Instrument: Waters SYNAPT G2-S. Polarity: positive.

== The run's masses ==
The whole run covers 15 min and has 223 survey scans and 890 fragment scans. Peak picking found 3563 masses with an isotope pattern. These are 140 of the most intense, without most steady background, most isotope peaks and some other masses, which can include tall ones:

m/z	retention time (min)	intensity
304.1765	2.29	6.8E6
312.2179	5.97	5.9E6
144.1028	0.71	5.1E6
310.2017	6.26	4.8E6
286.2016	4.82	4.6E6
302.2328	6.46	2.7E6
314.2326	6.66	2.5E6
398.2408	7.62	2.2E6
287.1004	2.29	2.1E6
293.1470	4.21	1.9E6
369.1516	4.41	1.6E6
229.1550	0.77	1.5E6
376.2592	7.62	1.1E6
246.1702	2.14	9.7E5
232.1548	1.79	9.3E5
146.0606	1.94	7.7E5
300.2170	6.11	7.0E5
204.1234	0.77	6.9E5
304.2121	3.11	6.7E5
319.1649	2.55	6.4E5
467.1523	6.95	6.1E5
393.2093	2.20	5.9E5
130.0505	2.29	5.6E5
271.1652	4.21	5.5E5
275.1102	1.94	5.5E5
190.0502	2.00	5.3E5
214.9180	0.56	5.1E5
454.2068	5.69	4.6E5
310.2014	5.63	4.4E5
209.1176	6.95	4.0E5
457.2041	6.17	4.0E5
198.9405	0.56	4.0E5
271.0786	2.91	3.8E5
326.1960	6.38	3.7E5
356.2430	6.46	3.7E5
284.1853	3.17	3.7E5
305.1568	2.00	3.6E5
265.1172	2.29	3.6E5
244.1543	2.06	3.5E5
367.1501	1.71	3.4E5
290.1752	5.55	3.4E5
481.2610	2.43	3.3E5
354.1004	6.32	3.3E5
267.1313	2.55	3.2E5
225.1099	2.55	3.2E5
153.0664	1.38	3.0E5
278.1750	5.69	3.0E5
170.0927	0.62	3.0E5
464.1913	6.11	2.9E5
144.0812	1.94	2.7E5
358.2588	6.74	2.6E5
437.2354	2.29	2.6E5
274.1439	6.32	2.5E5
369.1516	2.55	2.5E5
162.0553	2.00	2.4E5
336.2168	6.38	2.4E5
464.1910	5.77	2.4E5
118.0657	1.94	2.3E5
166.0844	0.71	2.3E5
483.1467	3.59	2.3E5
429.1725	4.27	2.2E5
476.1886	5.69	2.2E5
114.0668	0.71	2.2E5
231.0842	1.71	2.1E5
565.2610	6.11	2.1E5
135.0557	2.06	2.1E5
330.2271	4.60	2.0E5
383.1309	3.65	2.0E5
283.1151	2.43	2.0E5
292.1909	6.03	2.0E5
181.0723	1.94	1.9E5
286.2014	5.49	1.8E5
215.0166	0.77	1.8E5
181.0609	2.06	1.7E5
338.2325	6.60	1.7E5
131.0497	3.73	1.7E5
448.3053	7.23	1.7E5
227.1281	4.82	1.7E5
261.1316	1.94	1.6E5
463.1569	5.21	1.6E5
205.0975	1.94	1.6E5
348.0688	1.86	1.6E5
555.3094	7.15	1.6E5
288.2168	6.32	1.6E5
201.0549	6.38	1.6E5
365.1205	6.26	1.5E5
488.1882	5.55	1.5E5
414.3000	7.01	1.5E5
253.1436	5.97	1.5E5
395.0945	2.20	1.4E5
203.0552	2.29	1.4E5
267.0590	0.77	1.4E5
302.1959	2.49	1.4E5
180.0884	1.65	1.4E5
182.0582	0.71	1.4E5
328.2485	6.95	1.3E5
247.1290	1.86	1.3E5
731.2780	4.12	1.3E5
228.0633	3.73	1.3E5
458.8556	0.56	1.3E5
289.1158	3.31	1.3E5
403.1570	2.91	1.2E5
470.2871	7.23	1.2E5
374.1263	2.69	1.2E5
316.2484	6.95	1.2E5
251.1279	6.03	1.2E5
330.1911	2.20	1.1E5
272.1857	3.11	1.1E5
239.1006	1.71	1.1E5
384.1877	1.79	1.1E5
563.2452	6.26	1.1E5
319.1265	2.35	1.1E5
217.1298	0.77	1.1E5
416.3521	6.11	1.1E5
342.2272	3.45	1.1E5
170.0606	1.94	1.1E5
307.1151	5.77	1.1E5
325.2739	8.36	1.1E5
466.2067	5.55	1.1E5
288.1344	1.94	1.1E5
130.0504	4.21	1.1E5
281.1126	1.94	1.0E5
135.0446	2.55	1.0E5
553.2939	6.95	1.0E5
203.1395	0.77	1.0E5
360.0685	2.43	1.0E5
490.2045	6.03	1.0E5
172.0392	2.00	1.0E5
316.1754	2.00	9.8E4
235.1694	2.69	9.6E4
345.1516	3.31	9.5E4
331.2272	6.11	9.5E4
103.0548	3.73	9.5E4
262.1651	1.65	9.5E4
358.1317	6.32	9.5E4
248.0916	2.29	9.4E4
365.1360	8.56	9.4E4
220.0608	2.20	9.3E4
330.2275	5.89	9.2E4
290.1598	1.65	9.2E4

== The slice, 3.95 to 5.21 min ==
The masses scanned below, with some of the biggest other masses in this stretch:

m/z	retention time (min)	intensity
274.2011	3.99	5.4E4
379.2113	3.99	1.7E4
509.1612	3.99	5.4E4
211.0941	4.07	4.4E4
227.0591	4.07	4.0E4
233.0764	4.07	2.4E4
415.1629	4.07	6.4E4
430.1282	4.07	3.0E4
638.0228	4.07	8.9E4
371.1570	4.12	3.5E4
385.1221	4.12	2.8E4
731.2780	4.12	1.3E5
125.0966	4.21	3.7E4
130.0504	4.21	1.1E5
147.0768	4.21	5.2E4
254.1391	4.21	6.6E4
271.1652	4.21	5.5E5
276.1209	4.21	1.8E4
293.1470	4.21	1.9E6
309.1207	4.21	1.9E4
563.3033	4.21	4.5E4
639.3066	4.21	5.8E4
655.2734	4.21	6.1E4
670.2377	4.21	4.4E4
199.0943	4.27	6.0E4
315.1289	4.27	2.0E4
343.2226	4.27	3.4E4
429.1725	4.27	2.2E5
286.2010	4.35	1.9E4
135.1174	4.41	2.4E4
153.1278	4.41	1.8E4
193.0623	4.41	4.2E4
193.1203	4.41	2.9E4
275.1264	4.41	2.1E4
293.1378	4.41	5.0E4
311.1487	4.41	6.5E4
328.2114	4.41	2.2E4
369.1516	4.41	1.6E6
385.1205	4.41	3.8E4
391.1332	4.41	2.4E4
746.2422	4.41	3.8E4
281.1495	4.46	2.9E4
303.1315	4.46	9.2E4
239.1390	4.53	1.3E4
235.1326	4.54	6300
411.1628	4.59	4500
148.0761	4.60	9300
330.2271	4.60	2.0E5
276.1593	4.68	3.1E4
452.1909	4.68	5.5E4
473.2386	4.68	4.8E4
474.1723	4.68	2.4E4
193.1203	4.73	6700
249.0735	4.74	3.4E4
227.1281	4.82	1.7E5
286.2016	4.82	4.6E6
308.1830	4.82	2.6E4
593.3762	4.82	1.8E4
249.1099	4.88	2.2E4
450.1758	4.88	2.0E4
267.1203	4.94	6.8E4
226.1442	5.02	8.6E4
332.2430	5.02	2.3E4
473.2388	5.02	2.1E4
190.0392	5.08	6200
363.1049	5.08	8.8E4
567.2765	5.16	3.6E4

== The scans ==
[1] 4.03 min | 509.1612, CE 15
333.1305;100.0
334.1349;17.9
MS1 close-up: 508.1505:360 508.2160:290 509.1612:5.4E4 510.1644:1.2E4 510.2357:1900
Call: Best ion formula, uncertain: C22H30NaO12+.
Fragment ions:
  333.1305 C16H22NaO6+

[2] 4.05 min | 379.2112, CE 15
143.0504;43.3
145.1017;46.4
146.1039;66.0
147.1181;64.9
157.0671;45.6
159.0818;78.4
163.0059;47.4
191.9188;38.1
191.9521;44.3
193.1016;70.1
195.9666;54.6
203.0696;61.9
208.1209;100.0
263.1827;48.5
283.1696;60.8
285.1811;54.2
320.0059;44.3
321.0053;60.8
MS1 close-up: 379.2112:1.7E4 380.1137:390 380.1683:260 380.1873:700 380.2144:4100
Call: Best ion formula, uncertain: C21H31O6+. Much of the strong signal is not assigned to this ion.

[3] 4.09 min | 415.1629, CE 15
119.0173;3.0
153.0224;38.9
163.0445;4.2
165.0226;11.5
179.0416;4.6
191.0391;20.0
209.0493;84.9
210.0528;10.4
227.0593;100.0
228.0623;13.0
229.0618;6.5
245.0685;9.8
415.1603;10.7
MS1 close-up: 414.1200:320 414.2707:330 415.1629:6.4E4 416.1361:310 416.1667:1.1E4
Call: Reads as metal adduct ion.

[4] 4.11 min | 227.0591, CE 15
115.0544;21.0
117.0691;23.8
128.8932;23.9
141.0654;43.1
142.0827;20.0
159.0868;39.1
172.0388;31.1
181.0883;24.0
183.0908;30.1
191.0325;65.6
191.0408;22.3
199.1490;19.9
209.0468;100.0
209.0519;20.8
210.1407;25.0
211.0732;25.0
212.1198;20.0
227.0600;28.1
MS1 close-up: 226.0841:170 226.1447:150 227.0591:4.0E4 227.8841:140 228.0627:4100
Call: Best ion formula, uncertain: C8H11N4O2S+. This scan alone may not settle the call. Much of the strong signal is not assigned to this ion.

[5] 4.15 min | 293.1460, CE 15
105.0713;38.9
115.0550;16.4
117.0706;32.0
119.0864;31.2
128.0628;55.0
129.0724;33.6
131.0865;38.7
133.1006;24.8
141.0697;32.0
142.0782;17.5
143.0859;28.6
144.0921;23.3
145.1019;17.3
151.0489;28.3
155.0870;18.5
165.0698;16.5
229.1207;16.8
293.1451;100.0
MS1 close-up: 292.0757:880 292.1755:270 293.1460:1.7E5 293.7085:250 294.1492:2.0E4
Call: Best ion formula, uncertain: C13H22N2NaO4+. Another ion of the same compound would help confirm this.
Fragment ions:
  293.1451 C13H22N2NaO4+ (precursor)
  155.0870 C12H11+
  151.0489 C5H8N2NaO2+
  145.1019 C11H13+
  143.0859 C11H11+
  141.0697 C11H9+
  133.1006 C10H13+
  131.0865 C10H11+
  119.0864 C9H11+
  117.0706 C9H9+
  115.0550 C9H7+
  105.0713 C8H9+

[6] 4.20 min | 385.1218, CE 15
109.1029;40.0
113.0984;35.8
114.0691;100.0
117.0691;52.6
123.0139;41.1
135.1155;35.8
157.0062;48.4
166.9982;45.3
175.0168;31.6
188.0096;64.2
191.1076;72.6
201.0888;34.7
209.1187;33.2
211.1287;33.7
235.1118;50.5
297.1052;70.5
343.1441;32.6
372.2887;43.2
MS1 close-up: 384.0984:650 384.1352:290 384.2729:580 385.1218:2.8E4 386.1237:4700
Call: No confident formula. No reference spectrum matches.

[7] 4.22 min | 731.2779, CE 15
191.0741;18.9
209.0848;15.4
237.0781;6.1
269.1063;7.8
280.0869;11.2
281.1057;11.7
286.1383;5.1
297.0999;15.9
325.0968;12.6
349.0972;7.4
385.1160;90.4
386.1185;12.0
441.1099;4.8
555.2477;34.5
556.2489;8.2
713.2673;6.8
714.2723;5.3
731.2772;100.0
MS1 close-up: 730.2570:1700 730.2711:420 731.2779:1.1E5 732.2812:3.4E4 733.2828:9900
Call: Mass differences fit C6H8O6 to 555.2477. Tentative formulas, best first: C39H43N2O12+ 0.35. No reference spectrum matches.

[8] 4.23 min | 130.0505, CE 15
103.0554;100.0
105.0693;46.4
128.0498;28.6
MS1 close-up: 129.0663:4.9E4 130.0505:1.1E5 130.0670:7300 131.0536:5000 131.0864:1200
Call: Best ion formula, uncertain: C5H8NO3+. May be an in-source fragment.

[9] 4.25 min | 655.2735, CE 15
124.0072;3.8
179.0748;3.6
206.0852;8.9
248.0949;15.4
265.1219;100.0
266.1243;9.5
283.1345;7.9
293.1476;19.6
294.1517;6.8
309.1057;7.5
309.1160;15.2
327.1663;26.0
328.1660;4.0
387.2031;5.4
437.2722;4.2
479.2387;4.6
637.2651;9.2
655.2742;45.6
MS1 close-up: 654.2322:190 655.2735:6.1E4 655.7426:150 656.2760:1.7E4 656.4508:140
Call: Tentative formulas, best first: C28H48O15P+ 0.55. If right, neutral C28H47O15P, [M+H]+. Assuming C28H48O15P+: fragment formulas: 637.2651 C28H46O14P+, 479.2387 C22H40O9P+, 437.2722 C21H41O9+, 387.2031 C19H31O8+, 327.1663 C13H27O9+, 309.1160 C12H21O9+, 283.1345 C18H19O3+. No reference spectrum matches.

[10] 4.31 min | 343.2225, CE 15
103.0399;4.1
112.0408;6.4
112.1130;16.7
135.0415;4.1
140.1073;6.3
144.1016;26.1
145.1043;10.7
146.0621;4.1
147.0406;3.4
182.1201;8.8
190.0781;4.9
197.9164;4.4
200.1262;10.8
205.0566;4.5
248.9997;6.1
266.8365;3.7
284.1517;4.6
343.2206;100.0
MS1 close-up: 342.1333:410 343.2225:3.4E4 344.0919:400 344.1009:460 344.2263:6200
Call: Best ion formula, uncertain: C17H31N2O5+.
Fragment ions:
  343.2206 C17H31N2O5+ (precursor)
  284.1517 C14H22NO5+
  147.0406 C4H7N2O4+
  144.1016 C7H14NO2+
  140.1073 C8H14NO+
  135.0415 C3H7N2O4+
  112.1130 C7H14N+
  112.0408 C5H6NO2+
  103.0399 C4H7O3+

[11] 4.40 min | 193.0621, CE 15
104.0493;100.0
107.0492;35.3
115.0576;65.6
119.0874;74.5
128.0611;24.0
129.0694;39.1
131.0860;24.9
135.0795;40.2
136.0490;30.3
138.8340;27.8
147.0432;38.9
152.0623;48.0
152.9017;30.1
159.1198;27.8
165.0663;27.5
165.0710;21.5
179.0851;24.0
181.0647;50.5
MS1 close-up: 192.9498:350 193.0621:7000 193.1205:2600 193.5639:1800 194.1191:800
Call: Reads as multiply charged ion. Another ion of the same compound would help confirm this. The spectrum may be mixed.

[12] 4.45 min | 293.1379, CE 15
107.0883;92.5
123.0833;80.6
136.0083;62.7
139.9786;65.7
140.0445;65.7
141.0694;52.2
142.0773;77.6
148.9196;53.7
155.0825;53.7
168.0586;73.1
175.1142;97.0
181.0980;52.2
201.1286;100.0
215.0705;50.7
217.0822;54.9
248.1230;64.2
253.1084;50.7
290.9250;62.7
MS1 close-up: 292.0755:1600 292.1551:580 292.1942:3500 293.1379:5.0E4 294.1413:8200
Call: Best ion formula, uncertain: C16H21O5+. This scan alone may not settle the call. Much of the strong signal is not assigned to this ion.

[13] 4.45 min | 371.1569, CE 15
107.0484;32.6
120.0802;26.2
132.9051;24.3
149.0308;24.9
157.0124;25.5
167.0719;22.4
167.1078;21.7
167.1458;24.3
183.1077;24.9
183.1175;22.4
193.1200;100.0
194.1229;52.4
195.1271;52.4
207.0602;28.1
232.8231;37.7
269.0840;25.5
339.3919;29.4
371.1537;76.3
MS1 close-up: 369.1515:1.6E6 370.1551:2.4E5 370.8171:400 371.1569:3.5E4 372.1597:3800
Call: Mass differences fit C6H8O6 to 195.1271. No confident formula. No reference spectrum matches.

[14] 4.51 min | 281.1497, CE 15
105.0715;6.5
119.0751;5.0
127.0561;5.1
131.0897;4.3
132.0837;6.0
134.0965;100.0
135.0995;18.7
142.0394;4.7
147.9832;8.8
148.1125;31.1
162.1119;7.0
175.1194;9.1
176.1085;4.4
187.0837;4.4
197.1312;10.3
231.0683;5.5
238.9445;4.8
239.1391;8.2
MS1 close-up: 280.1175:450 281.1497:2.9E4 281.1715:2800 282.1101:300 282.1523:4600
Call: Best ion formula, uncertain: C14H21N2O4+. This scan alone may not settle the call.
Fragment ions:
  239.1391 C12H19N2O3+
  176.1085 C11H14NO+
  162.1119 C7H16NO3+
  148.1125 C10H14N+
  134.0965 C9H12N+

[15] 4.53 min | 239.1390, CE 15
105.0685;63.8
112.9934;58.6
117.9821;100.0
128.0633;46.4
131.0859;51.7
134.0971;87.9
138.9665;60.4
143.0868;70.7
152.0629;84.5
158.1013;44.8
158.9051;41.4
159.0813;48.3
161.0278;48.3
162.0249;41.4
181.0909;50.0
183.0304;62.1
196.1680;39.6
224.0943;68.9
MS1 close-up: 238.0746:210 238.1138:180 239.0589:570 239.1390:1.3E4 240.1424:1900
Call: Best ion formula, uncertain: C12H19N2O3+. Another ion of the same compound would help confirm this. Much of the strong signal is not assigned to this ion.

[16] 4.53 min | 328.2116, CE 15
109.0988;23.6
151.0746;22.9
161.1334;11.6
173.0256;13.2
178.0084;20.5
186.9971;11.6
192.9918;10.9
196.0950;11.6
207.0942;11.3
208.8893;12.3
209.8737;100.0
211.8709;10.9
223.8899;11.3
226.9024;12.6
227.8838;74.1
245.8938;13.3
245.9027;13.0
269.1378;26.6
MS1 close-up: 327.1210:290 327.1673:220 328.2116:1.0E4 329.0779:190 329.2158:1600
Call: Mass differences fit C3H9N to 269.1378. Fragments with one fitting formula: 161.1334 C12H17+. No confident formula. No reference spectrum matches.

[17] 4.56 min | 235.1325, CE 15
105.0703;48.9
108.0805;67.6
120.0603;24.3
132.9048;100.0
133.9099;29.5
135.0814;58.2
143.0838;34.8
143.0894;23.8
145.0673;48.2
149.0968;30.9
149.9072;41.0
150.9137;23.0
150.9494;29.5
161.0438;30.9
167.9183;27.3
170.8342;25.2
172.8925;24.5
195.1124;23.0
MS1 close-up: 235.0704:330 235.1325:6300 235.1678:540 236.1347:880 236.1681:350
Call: Best ion formula, uncertain: C14H19O3+. Another ion of the same compound would help confirm this. Much of the strong signal is not assigned to this ion.

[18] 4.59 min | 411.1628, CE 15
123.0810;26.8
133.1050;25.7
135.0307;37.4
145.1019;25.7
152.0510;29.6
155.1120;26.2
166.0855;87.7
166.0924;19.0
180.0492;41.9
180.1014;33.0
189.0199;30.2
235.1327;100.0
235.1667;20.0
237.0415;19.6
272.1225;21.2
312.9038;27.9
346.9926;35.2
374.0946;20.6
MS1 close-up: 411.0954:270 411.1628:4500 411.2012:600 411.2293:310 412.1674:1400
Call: Best ion formula, uncertain: C18H28NaO9+. Another ion of the same compound would help confirm this. Much of the strong signal is not assigned to this ion.

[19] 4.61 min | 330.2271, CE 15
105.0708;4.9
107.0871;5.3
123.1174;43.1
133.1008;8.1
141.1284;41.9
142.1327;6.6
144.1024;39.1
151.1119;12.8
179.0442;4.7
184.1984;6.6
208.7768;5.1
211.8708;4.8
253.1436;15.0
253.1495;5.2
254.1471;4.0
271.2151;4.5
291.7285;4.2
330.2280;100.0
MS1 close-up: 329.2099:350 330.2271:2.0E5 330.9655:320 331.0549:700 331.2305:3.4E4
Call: Best ion formula, uncertain: C17H32NO5+.
Fragment ions:
  330.2280 C17H32NO5+ (precursor)
  253.1436 C14H21O4+
  151.1119 C10H15O+
  144.1024 C7H14NO2+
  141.1284 C9H17O+
  133.1008 C10H13+
  123.1174 C9H15+
  105.0708 C8H9+

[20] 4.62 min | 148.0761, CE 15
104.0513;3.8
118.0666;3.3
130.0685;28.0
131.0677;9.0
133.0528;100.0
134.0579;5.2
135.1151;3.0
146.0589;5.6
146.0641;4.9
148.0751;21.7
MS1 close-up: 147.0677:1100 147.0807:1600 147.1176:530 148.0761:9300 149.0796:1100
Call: Ion C9H10NO+, likely [M+H]+ of C9H9NO; structure open. This scan alone may not settle the call.

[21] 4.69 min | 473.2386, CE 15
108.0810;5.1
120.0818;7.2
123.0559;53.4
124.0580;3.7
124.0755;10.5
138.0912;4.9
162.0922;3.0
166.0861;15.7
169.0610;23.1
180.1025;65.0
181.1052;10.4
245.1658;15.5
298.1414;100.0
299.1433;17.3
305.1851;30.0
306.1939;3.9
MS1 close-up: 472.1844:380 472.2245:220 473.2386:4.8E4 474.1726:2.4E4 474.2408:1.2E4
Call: Fragments with one fitting formula: 120.0818 C8H10N+, 108.0810 C7H10N+. No confident formula. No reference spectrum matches.

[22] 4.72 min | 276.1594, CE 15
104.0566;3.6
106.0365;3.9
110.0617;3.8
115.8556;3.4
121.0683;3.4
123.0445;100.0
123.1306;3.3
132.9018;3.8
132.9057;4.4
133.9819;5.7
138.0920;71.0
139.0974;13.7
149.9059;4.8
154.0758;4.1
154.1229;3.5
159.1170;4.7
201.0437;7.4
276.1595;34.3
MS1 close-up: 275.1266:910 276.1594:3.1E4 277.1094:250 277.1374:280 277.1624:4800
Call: Best ion formula, uncertain: C16H22NO3+. This scan alone may not settle the call.
Fragment ions:
  276.1595 C16H22NO3+ (precursor)
  159.1170 C12H15+
  138.0920 C8H12NO+
  123.0445 C7H7O2+

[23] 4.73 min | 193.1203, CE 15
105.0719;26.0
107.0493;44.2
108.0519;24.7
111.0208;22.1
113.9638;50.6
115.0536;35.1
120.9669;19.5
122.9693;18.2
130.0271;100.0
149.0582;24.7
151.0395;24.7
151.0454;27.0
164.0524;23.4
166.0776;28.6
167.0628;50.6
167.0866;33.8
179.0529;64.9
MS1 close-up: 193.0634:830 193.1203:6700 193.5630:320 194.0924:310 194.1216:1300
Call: Best ion formula, uncertain: C12H17O2+. This scan alone may not settle the call. Much of the strong signal is not assigned to this ion.

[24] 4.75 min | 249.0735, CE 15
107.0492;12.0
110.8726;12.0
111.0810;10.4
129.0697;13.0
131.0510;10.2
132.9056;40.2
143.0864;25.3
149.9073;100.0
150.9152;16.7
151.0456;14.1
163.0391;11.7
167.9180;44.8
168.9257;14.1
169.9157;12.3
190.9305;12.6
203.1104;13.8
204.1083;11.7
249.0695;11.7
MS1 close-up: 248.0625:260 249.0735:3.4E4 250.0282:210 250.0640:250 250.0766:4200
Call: Fragments with one fitting formula: 129.0697 C10H9+. No confident formula. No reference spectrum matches.

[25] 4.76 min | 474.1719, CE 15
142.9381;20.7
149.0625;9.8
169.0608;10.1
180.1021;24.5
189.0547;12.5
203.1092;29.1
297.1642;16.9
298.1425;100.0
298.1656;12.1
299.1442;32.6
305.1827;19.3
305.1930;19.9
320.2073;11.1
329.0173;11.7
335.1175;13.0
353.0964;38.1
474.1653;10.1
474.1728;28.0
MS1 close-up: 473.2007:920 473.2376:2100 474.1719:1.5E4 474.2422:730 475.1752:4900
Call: Ion C22H29NNaO9+, likely [M+Na]+ of C22H29NO9; structure open. Another ion of the same compound would help confirm this.
Fragment ions:
  474.1728 C22H29NNaO9+ (precursor)
  298.1656 C15H24NO5+
  298.1425 C16H21NNaO3+
  189.0547 C11H9O3+
  180.1021 C10H14NO2+

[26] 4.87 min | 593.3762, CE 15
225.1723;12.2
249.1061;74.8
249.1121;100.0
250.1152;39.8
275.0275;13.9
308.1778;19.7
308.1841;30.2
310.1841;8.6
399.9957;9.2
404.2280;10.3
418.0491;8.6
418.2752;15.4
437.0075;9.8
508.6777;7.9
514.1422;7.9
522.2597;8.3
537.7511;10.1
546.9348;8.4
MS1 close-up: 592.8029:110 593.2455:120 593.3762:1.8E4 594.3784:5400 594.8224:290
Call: Ion formula C30H54N2NaO8+; adduct and structure open. Another ion of the same compound would help confirm this.
Fragment ions:
  418.2752 C19H41NNaO7+
  310.1841 C13H28NO7+
  249.1061 C7H18N2NaO6+

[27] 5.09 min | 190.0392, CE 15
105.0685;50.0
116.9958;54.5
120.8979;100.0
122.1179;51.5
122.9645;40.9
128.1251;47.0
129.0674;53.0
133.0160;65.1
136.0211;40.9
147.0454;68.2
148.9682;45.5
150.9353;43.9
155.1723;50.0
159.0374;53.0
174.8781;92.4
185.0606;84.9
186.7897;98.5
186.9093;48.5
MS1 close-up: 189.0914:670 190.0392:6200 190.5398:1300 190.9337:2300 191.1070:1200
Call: No confident formula. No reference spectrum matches.

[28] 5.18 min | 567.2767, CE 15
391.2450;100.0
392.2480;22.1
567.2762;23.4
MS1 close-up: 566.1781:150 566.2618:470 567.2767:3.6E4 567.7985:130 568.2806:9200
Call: Ion C27H44NaO11+, likely [M+Na]+ of C27H44O11; structure open.
Fragment ions:
  567.2762 C27H44NaO11+ (precursor)
  391.2450 C21H36NaO5+

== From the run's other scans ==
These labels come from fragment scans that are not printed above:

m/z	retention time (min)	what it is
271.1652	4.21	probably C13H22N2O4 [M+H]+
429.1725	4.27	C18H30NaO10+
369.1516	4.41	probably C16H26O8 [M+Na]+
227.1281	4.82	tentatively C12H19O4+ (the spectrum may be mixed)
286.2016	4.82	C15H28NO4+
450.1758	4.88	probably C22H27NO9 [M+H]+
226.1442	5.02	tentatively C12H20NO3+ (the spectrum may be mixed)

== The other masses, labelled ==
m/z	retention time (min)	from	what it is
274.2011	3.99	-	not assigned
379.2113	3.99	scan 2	tentatively C21H31O6+ (the spectrum may be mixed)
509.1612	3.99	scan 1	tentatively C22H30NaO12+
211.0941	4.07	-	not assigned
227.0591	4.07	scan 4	tentatively C8H11N4O2S+ (the spectrum may be mixed)
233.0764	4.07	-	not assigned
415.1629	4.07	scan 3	probably a metal adduct ion
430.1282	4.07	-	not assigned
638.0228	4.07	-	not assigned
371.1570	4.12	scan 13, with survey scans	probably an isotope peak of 369.1516
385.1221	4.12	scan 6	not assigned
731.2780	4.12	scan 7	not assigned
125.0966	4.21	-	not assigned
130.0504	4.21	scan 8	tentatively C5H8NO3+, which with 147.0768 and 276.1209 fits [M+H]+ of C5H7NO3
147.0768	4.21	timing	probably [M+NH4]+ of the molecule that gives 130.0504 (tentatively C5H7NO3)
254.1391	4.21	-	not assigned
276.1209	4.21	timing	probably [2M+NH4]+ of the molecule that gives 130.0504 (tentatively C5H7NO3)
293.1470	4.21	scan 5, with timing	probably [M+Na]+ of the molecule that gives 271.1652 (C13H22N2O4)
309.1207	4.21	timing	probably [M+K]+ of the molecule that gives 271.1652 (C13H22N2O4)
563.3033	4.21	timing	probably [2M+Na]+ of the molecule that gives 271.1652 (C13H22N2O4)
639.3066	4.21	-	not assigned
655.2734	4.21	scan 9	not assigned
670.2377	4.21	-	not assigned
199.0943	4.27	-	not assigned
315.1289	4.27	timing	probably [M+2Na-H]+ of the molecule that gives 271.1652 (C13H22N2O4)
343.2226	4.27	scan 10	tentatively C17H31N2O5+
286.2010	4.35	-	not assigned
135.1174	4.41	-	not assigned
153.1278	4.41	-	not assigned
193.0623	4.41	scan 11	probably a multiply charged ion
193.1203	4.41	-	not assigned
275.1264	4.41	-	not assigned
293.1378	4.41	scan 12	tentatively C16H21O5+ (the spectrum may be mixed)
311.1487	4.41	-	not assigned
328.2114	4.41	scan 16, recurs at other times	not assigned (perhaps background, or a peak's tail)
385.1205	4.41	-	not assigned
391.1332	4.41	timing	probably [M+2Na-H]+ of the molecule that gives 369.1516 (C16H26O8)
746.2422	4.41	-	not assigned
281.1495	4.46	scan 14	tentatively C14H21N2O4+
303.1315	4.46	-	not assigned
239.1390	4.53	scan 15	tentatively C12H19N2O3+ (the spectrum may be mixed)
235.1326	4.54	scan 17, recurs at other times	tentatively C14H19O3+ (the spectrum may be mixed) (perhaps background, or a peak's tail)
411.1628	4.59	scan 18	tentatively C18H28NaO9+ (the spectrum may be mixed)
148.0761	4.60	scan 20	probably C9H9NO [M+H]+
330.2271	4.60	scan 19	tentatively C17H32NO5+
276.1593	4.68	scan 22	tentatively C16H22NO3+
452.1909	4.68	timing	probably [M+H]+ of the molecule that gives 474.1723 (C22H29NO9)
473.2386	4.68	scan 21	not assigned
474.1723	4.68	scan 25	probably C22H29NO9 [M+Na]+
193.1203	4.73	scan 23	tentatively C12H17O2+ (the spectrum may be mixed)
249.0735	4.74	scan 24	not assigned
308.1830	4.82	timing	probably [M+Na]+ of the molecule that gives 286.2016 (C15H27NO4)
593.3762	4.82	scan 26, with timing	probably [2M+Na]+ of the molecule that gives 286.2016 (C15H27NO4)
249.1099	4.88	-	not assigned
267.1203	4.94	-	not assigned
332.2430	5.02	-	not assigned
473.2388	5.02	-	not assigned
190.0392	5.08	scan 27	not assigned
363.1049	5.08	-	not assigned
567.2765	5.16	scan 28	probably C27H44O11 [M+Na]+

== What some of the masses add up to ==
- At 4.21 min, 5 masses probably come from one molecule, C13H22N2O4: 271.1652 [M+H]+, 293.1470 [M+Na]+, 309.1207 [M+K]+, 315.1289 [M+2Na-H]+ and 563.3033 [2M+Na]+.
- At 4.21 min, 3 masses probably come from one molecule, C5H7NO3: 130.0504 [M+H]+, 147.0768 [M+NH4]+ and 276.1209 [2M+NH4]+.
- At 4.41 min, 2 masses probably come from one molecule, C16H26O8: 369.1516 [M+Na]+ and 391.1332 [M+2Na-H]+.
- At 4.68 min, 2 masses probably come from one molecule, C22H29NO9: 474.1723 [M+Na]+ and 452.1909 [M+H]+.
- At 4.82 min, 3 masses probably come from one molecule, C15H27NO4: 286.2016 [M+H]+, 308.1830 [M+Na]+ and 593.3762 [2M+Na]+.